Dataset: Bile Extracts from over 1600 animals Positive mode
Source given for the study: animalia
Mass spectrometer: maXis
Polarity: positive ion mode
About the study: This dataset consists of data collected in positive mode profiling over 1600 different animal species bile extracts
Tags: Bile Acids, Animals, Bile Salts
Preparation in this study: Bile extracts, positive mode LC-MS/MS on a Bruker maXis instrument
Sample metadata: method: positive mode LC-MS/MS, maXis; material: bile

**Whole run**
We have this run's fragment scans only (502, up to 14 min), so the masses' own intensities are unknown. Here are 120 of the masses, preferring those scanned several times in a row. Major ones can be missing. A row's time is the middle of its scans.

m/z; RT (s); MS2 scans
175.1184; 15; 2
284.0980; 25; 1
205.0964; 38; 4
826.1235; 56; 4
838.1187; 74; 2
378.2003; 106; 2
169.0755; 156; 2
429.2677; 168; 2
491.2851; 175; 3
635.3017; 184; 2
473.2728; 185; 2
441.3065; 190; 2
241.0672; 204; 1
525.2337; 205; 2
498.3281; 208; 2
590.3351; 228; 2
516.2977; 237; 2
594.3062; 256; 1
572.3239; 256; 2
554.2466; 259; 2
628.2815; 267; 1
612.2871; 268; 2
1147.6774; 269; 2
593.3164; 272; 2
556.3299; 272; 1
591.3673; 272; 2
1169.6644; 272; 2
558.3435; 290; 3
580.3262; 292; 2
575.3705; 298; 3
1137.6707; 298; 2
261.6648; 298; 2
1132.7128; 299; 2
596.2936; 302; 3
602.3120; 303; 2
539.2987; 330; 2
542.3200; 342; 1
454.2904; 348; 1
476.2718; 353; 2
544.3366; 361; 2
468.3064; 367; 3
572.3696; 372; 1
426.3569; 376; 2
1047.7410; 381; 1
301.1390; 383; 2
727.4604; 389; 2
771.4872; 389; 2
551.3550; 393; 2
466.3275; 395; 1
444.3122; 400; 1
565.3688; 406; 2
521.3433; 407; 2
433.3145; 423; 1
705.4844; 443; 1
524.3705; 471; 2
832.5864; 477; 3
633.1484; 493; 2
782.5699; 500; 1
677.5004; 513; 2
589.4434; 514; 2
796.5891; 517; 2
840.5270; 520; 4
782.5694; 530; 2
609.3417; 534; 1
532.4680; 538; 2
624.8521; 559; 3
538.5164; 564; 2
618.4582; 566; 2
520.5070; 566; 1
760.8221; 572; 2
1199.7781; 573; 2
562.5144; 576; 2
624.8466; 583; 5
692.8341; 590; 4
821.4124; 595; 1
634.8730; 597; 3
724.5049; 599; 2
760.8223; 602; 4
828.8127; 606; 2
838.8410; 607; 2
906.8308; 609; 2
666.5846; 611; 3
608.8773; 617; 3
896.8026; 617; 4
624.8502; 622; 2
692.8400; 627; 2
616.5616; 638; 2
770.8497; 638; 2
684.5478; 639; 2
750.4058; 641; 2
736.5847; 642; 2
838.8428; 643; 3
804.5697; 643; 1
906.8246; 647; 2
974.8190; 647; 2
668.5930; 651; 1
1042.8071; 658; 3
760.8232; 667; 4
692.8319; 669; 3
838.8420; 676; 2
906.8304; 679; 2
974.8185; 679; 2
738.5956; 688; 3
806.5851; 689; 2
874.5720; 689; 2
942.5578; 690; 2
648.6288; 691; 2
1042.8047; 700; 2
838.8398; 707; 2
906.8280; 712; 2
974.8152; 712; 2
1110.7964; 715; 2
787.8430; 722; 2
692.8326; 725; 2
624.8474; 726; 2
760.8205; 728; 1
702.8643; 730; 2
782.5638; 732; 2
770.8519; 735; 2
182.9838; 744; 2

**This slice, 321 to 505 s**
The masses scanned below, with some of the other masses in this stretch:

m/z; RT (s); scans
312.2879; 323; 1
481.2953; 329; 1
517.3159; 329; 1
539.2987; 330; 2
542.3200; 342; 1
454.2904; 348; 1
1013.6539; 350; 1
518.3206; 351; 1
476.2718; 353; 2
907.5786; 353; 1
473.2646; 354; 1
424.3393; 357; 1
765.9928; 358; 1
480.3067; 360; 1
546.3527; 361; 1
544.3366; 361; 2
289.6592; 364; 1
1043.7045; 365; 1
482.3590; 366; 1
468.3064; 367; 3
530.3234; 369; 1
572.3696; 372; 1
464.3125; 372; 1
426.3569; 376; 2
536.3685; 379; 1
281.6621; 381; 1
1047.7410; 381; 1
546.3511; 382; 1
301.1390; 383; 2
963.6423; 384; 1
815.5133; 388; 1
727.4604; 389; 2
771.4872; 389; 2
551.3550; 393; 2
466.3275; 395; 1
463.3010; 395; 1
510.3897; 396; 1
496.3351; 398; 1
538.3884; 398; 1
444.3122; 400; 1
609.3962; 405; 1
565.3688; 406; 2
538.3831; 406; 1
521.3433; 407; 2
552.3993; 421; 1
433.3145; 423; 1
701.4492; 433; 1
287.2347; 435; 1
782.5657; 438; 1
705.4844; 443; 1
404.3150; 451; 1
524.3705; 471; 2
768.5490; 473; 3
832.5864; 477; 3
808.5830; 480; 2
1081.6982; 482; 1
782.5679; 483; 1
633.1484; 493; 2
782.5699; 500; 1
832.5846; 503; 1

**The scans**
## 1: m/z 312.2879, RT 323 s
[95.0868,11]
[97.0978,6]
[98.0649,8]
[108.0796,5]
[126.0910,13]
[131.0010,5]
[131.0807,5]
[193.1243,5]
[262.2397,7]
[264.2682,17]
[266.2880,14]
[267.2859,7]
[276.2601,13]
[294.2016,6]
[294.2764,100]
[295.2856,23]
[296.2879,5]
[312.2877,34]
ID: The ion is C19H38NO2+. This scan alone may not settle the call.
Peak formulas, by exact mass:
- 312.2877 C19H38NO2+ precursor
- 294.2764 C19H36NO+ (loss of H2O)
- 264.2682 C18H34N+ (loss of CH4O2)
- 126.0910 C7H12NO+ (loss of C12H26O)
- 108.0796 C7H10N+

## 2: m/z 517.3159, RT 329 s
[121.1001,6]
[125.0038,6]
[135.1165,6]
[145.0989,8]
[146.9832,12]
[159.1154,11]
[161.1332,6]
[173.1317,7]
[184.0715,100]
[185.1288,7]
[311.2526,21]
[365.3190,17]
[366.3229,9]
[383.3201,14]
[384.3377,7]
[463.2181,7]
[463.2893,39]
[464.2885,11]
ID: Fragments with one fitting formula: 161.1332 C12H17+, 135.1165 C10H15+. Formula: undetermined. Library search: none.

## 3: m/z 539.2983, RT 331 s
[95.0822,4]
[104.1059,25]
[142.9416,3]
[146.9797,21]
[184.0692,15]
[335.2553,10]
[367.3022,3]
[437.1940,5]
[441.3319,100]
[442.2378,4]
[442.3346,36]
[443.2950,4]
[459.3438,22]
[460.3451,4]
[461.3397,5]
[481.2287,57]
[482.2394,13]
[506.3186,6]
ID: Tentative composition C27H48NaO7S+. This scan alone may not settle the call. Some main peaks are unassigned, so the spectrum may be mixed.

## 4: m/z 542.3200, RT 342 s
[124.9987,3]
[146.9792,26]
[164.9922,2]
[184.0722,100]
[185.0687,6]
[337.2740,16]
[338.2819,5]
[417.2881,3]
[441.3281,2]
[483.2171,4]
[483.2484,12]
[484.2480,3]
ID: Tentative composition C26H50NNaO7P+.
Peak formulas, by exact mass:
- 483.2484 C23H41NaO7P+ (loss of C3H9N)
- 337.2740 C21H37O3+

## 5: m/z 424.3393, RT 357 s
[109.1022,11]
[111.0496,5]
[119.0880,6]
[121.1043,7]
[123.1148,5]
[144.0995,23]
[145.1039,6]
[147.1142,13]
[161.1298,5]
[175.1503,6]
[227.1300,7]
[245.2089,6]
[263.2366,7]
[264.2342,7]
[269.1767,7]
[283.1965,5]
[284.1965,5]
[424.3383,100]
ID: Tentative composition C25H46NO4+.

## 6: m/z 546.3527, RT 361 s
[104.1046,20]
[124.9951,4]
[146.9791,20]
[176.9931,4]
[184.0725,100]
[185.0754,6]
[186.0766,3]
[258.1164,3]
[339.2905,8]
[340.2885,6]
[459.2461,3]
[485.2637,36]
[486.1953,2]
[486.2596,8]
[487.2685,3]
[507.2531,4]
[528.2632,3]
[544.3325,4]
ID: Tentatively the lipid LPC 20:3 (C28H52NO7P, [M+H]+).
Peak formulas, by exact mass:
- 339.2905 C21H39O3+
- 184.0725 C5H15NO4P+

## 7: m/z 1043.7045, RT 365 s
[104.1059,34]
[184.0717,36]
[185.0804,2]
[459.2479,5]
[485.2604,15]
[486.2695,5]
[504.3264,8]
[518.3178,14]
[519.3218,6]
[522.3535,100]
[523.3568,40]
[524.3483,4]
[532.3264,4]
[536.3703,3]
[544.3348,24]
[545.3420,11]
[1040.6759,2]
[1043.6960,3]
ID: The ion is C52H105N2O14P2+. Some main peaks are unassigned, so the spectrum may be mixed.

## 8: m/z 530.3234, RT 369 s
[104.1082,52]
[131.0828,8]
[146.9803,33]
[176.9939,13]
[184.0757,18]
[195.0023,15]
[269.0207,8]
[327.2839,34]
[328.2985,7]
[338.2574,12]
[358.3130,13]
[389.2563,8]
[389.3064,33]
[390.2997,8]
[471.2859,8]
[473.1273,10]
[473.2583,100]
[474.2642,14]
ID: The ion is C27H49NO7P+. This scan alone may not settle the call.

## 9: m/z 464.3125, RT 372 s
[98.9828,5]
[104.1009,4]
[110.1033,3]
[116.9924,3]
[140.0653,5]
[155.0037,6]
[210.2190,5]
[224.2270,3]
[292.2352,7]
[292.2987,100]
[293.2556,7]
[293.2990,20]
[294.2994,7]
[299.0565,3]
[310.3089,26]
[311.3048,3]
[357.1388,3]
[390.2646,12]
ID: Ion C23H47NO6P+, likely [M+H]+ of C23H46NO6P; structure open. This scan alone may not settle the call.
Peak formulas, by exact mass:
- 310.3089 C20H40NO+ (loss of C3H7O5P)
- 292.2987 C20H38N+ (loss of C3H9O6P)
- 98.9828 H4O4P+

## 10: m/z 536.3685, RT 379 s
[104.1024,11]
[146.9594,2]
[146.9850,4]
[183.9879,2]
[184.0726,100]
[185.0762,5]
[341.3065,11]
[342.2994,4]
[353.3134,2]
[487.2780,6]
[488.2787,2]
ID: Tentatively the lipid LPC 19:1 (C27H54NO7P, [M+H]+).
Peak formulas, by exact mass:
- 184.0726 C5H15NO4P+
- 146.9850 C4H4O4P+

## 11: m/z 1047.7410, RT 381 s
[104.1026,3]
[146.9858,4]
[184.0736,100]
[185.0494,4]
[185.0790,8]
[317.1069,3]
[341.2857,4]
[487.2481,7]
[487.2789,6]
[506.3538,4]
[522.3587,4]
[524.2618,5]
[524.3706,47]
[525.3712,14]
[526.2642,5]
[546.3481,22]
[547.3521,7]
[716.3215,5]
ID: Tentative composition C52H109N2O14P2+. Class: Glycerophospholipids.

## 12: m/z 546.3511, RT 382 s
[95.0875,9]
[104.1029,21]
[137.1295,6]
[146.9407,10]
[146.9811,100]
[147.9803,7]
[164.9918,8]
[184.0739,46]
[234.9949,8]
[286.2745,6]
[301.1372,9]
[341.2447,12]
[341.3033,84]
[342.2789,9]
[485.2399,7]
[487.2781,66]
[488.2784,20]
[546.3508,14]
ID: Probably LPC 18:0, C26H54NO7P, as [M+Na]+.
Peak formulas, by exact mass:
- 546.3508 C26H54NNaO7P+ precursor
- 487.2781 C23H45NaO7P+ (loss of C3H9N)
- 342.2789 C23H36NO+
- 341.3033 C21H41O3+
- 286.2745 C17H36NO2+
- 164.9918 C2H7NaO5P+
- 147.9803 C3H3NO4P+
- 146.9811 C2H5NaO4P+

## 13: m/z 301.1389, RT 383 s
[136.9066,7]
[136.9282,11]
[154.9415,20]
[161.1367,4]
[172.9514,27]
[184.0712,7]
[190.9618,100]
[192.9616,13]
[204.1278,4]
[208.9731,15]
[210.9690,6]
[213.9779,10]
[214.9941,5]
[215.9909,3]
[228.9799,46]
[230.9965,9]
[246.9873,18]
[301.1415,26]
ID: Tentative composition C16H22NaO4+. Another ion of the same compound would help confirm this. Some main peaks are unassigned, so the spectrum may be mixed.

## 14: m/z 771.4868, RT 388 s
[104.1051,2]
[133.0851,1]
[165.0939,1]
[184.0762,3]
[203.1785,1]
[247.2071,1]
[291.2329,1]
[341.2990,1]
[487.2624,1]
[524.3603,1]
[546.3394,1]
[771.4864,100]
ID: Tentatively the lipid PS 34:5 (C40H68NO10P, [M+NH4]+).
Peak formulas, by exact mass:
- 771.4864 C40H72N2O10P+ precursor
- 291.2329 C19H31O2+
- 203.1785 C15H23+
- 184.0762 C12H10NO+

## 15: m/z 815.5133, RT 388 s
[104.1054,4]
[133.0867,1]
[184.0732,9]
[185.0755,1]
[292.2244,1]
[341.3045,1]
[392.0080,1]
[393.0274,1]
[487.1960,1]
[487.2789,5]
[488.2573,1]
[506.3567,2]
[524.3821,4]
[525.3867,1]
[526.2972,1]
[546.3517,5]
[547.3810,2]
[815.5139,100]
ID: Fragments with one fitting formula: 104.1054 C5H14NO+. Commonly read as 104.1054 (choline), though other structures fit. Formula: undetermined. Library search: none.

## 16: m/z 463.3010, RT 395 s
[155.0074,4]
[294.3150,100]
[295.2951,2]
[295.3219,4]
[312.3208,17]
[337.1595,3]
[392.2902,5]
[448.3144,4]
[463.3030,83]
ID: The ion is C25H44NaO6+. Another ion of the same compound would help confirm this.

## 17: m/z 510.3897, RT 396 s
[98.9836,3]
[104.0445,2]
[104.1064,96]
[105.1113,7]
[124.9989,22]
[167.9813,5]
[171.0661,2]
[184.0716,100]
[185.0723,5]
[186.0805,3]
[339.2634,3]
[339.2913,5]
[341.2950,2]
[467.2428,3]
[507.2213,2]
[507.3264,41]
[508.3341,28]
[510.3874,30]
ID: Tentatively the lipid LPC O-18:0 (C26H56NO6P, [M+H]+).
Peak formulas, by exact mass:
- 510.3874 C26H57NO6P+ precursor
- 184.0716 C5H15NO4P+
- 124.9989 C2H6O4P+
- 104.1064 C5H14NO+

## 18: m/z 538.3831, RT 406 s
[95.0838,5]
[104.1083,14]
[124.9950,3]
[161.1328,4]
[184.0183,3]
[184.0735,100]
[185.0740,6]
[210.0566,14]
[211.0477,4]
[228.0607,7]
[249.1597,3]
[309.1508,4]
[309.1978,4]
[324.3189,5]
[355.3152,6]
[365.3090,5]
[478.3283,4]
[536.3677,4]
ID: Probably PC O-19:0, C27H56NO7P, as [M+H]+.
Peak formulas, by exact mass:
- 228.0607 C6H15NO6P+
- 161.1328 C12H17+
- 95.0838 C7H11+

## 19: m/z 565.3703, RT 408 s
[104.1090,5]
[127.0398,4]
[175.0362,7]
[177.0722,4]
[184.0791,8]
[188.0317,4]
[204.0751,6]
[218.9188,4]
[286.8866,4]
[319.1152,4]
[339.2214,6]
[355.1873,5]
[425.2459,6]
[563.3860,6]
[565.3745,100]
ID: Tentative composition C30H54NaO8+. Another ion of the same compound would help confirm this.

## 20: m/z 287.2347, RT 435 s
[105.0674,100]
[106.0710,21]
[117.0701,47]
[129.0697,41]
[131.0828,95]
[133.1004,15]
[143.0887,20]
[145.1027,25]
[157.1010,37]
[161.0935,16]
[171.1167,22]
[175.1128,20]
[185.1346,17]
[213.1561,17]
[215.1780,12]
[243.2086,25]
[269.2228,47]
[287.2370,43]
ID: The ion is C20H31O+. This scan alone may not settle the call. Some main peaks are unassigned, so the spectrum may be mixed.

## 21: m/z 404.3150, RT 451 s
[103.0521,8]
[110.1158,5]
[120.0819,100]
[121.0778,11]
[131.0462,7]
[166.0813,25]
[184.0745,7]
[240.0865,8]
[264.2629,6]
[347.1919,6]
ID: The ion is C25H42NO3+. This scan alone may not settle the call.

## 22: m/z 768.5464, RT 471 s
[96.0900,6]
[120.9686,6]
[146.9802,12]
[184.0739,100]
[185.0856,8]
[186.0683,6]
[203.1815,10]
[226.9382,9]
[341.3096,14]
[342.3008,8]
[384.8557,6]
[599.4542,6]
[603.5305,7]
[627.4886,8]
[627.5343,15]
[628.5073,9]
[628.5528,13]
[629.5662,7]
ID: Tentative composition C43H79NO8P+. Class: Glycerophospholipids.
Peak formulas, by exact mass:
- 627.5343 C41H71O4+ (loss of C2H8NO4P)
- 603.5305 C39H71O4+ (loss of C4H8NO4P)
- 342.3008 C20H40NO3+
- 120.9686 C2H2O4P+

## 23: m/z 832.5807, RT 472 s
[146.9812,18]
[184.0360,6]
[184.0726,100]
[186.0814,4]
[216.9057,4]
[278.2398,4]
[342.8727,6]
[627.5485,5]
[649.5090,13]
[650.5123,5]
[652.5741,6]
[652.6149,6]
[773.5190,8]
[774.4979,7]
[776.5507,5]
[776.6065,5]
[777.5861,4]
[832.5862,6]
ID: Tentative composition C48H83NO8P+. This scan alone may not settle the call.
Peak formulas, by exact mass:
- 832.5862 C48H83NO8P+ precursor
- 776.5507 C45H79NO7P+ (loss of C3H4O)
- 774.4979 C44H73NO8P+ (loss of C4H10)
- 184.0726 C5H15NO4P+
- 184.0360 C4H11NO5P+

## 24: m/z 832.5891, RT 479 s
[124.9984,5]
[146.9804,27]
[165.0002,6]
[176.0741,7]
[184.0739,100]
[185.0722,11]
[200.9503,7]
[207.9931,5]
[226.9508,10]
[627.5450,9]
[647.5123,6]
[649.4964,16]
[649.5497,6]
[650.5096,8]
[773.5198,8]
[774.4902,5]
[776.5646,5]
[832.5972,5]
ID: Tentatively the lipid PC 40:7 (C48H82NO8P, [M+H]+). This scan alone may not settle the call.
Peak formulas, by exact mass:
- 124.9984 C2H6O4P+

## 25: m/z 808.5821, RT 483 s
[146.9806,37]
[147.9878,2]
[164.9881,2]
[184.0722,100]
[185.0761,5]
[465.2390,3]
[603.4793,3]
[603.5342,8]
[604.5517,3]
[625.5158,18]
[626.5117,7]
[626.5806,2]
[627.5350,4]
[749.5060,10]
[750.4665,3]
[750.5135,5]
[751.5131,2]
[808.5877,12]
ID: Probably PC 38:5, C46H82NO8P, as [M+H]+. This scan alone may not settle the call.
Peak formulas, by exact mass:
- 749.5060 C43H74O8P+ (loss of C3H9N)
- 627.5350 C41H71O4+ (loss of C5H12NO4P)
- 603.5342 C39H71O4+
- 184.0722 C5H15NO4P+

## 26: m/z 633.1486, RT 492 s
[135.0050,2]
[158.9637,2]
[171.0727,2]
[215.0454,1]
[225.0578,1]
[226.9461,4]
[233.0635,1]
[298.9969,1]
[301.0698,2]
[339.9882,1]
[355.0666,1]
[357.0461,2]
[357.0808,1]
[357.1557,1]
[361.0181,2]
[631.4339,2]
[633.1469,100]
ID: Reads as siloxane background ion. This scan alone may not settle the call.

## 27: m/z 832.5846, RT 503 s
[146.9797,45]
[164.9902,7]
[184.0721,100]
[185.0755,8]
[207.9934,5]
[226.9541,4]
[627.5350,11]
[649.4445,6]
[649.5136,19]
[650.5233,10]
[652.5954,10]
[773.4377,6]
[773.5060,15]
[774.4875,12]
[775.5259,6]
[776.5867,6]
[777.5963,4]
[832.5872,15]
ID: Tentative composition C46H84NNaO8P+. Class: Glycerophospholipids.
Peak formulas, by exact mass:
- 832.5872 C46H84NNaO8P+ precursor
- 775.5259 C43H77NaO8P+ (loss of C3H7N)
- 773.5060 C43H75NaO8P+ (loss of C3H9N)

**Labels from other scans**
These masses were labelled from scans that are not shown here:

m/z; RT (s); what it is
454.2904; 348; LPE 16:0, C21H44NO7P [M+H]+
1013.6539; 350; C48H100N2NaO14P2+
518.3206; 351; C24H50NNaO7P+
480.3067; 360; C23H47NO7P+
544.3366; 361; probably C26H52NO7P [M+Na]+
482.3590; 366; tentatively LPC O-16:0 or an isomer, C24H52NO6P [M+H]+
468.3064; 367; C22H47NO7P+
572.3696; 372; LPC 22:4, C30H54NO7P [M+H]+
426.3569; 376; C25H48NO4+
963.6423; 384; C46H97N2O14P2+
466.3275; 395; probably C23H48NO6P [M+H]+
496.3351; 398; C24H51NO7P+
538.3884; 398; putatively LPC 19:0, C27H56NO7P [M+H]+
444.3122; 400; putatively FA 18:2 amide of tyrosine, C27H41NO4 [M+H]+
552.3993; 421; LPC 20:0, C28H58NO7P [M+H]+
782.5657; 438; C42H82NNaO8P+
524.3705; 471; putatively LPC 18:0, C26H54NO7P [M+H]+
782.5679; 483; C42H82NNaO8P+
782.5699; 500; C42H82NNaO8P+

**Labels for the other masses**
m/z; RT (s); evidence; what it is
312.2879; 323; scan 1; probably C19H38NO2+
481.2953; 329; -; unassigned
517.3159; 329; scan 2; unassigned
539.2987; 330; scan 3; tentatively C27H48NaO7S+ (the spectrum may be mixed)
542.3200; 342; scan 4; tentatively C26H50NNaO7P+
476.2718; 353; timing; probably [M+Na]+ of the molecule that gives 454.2904 (LPE 16:0)
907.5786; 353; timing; probably [2M+H]+ of the molecule that gives 454.2904 (LPE 16:0)
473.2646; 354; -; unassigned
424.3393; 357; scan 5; tentatively C25H46NO4+
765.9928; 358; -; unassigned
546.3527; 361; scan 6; tentatively LPC 20:3, C28H52NO7P [M+H]+
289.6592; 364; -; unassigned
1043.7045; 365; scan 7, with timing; probably [2M+H]+ of the molecule that gives 544.3366 (C26H52NO7P)
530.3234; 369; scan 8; probably C27H49NO7P+
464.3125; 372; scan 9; probably C23H46NO6P [M+H]+
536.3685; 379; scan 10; tentatively LPC 19:1, C27H54NO7P [M+H]+
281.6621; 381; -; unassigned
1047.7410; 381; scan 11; tentatively C52H109N2O14P2+
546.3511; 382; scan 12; likely LPC 18:0, C26H54NO7P [M+Na]+
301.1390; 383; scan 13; tentatively C16H22NaO4+ (the spectrum may be mixed)
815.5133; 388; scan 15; unassigned
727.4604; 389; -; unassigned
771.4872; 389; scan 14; tentatively PS 34:5, C40H68NO10P [M+NH4]+
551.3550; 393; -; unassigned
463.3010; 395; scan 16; probably C25H44NaO6+
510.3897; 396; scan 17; tentatively LPC O-18:0, C26H56NO6P [M+H]+
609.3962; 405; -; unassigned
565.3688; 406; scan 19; tentatively C30H54NaO8+
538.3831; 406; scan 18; likely PC O-19:0, C27H56NO7P [M+H]+
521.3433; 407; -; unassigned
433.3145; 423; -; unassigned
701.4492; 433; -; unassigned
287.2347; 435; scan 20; probably C20H31O+ (the spectrum may be mixed)
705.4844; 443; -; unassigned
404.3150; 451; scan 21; probably C25H42NO3+
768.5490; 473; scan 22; tentatively C43H79NO8P+
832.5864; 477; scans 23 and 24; tentatively PC 40:7, C48H82NO8P [M+H]+
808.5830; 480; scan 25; likely PC 38:5, C46H82NO8P [M+H]+
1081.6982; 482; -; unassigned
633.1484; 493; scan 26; probably a siloxane background ion
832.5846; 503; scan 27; tentatively C46H84NNaO8P+

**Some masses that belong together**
- At 348 s, 3 masses probably come from one molecule, LPE 16:0 (C21H44NO7P): 454.2904 [M+H]+, 476.2718 [M+Na]+ and 907.5786 [2M+H]+.
- At 361 s, 2 masses probably come from one molecule, C26H52NO7P: 544.3366 [M+Na]+ and 1043.7045 [2M+H]+.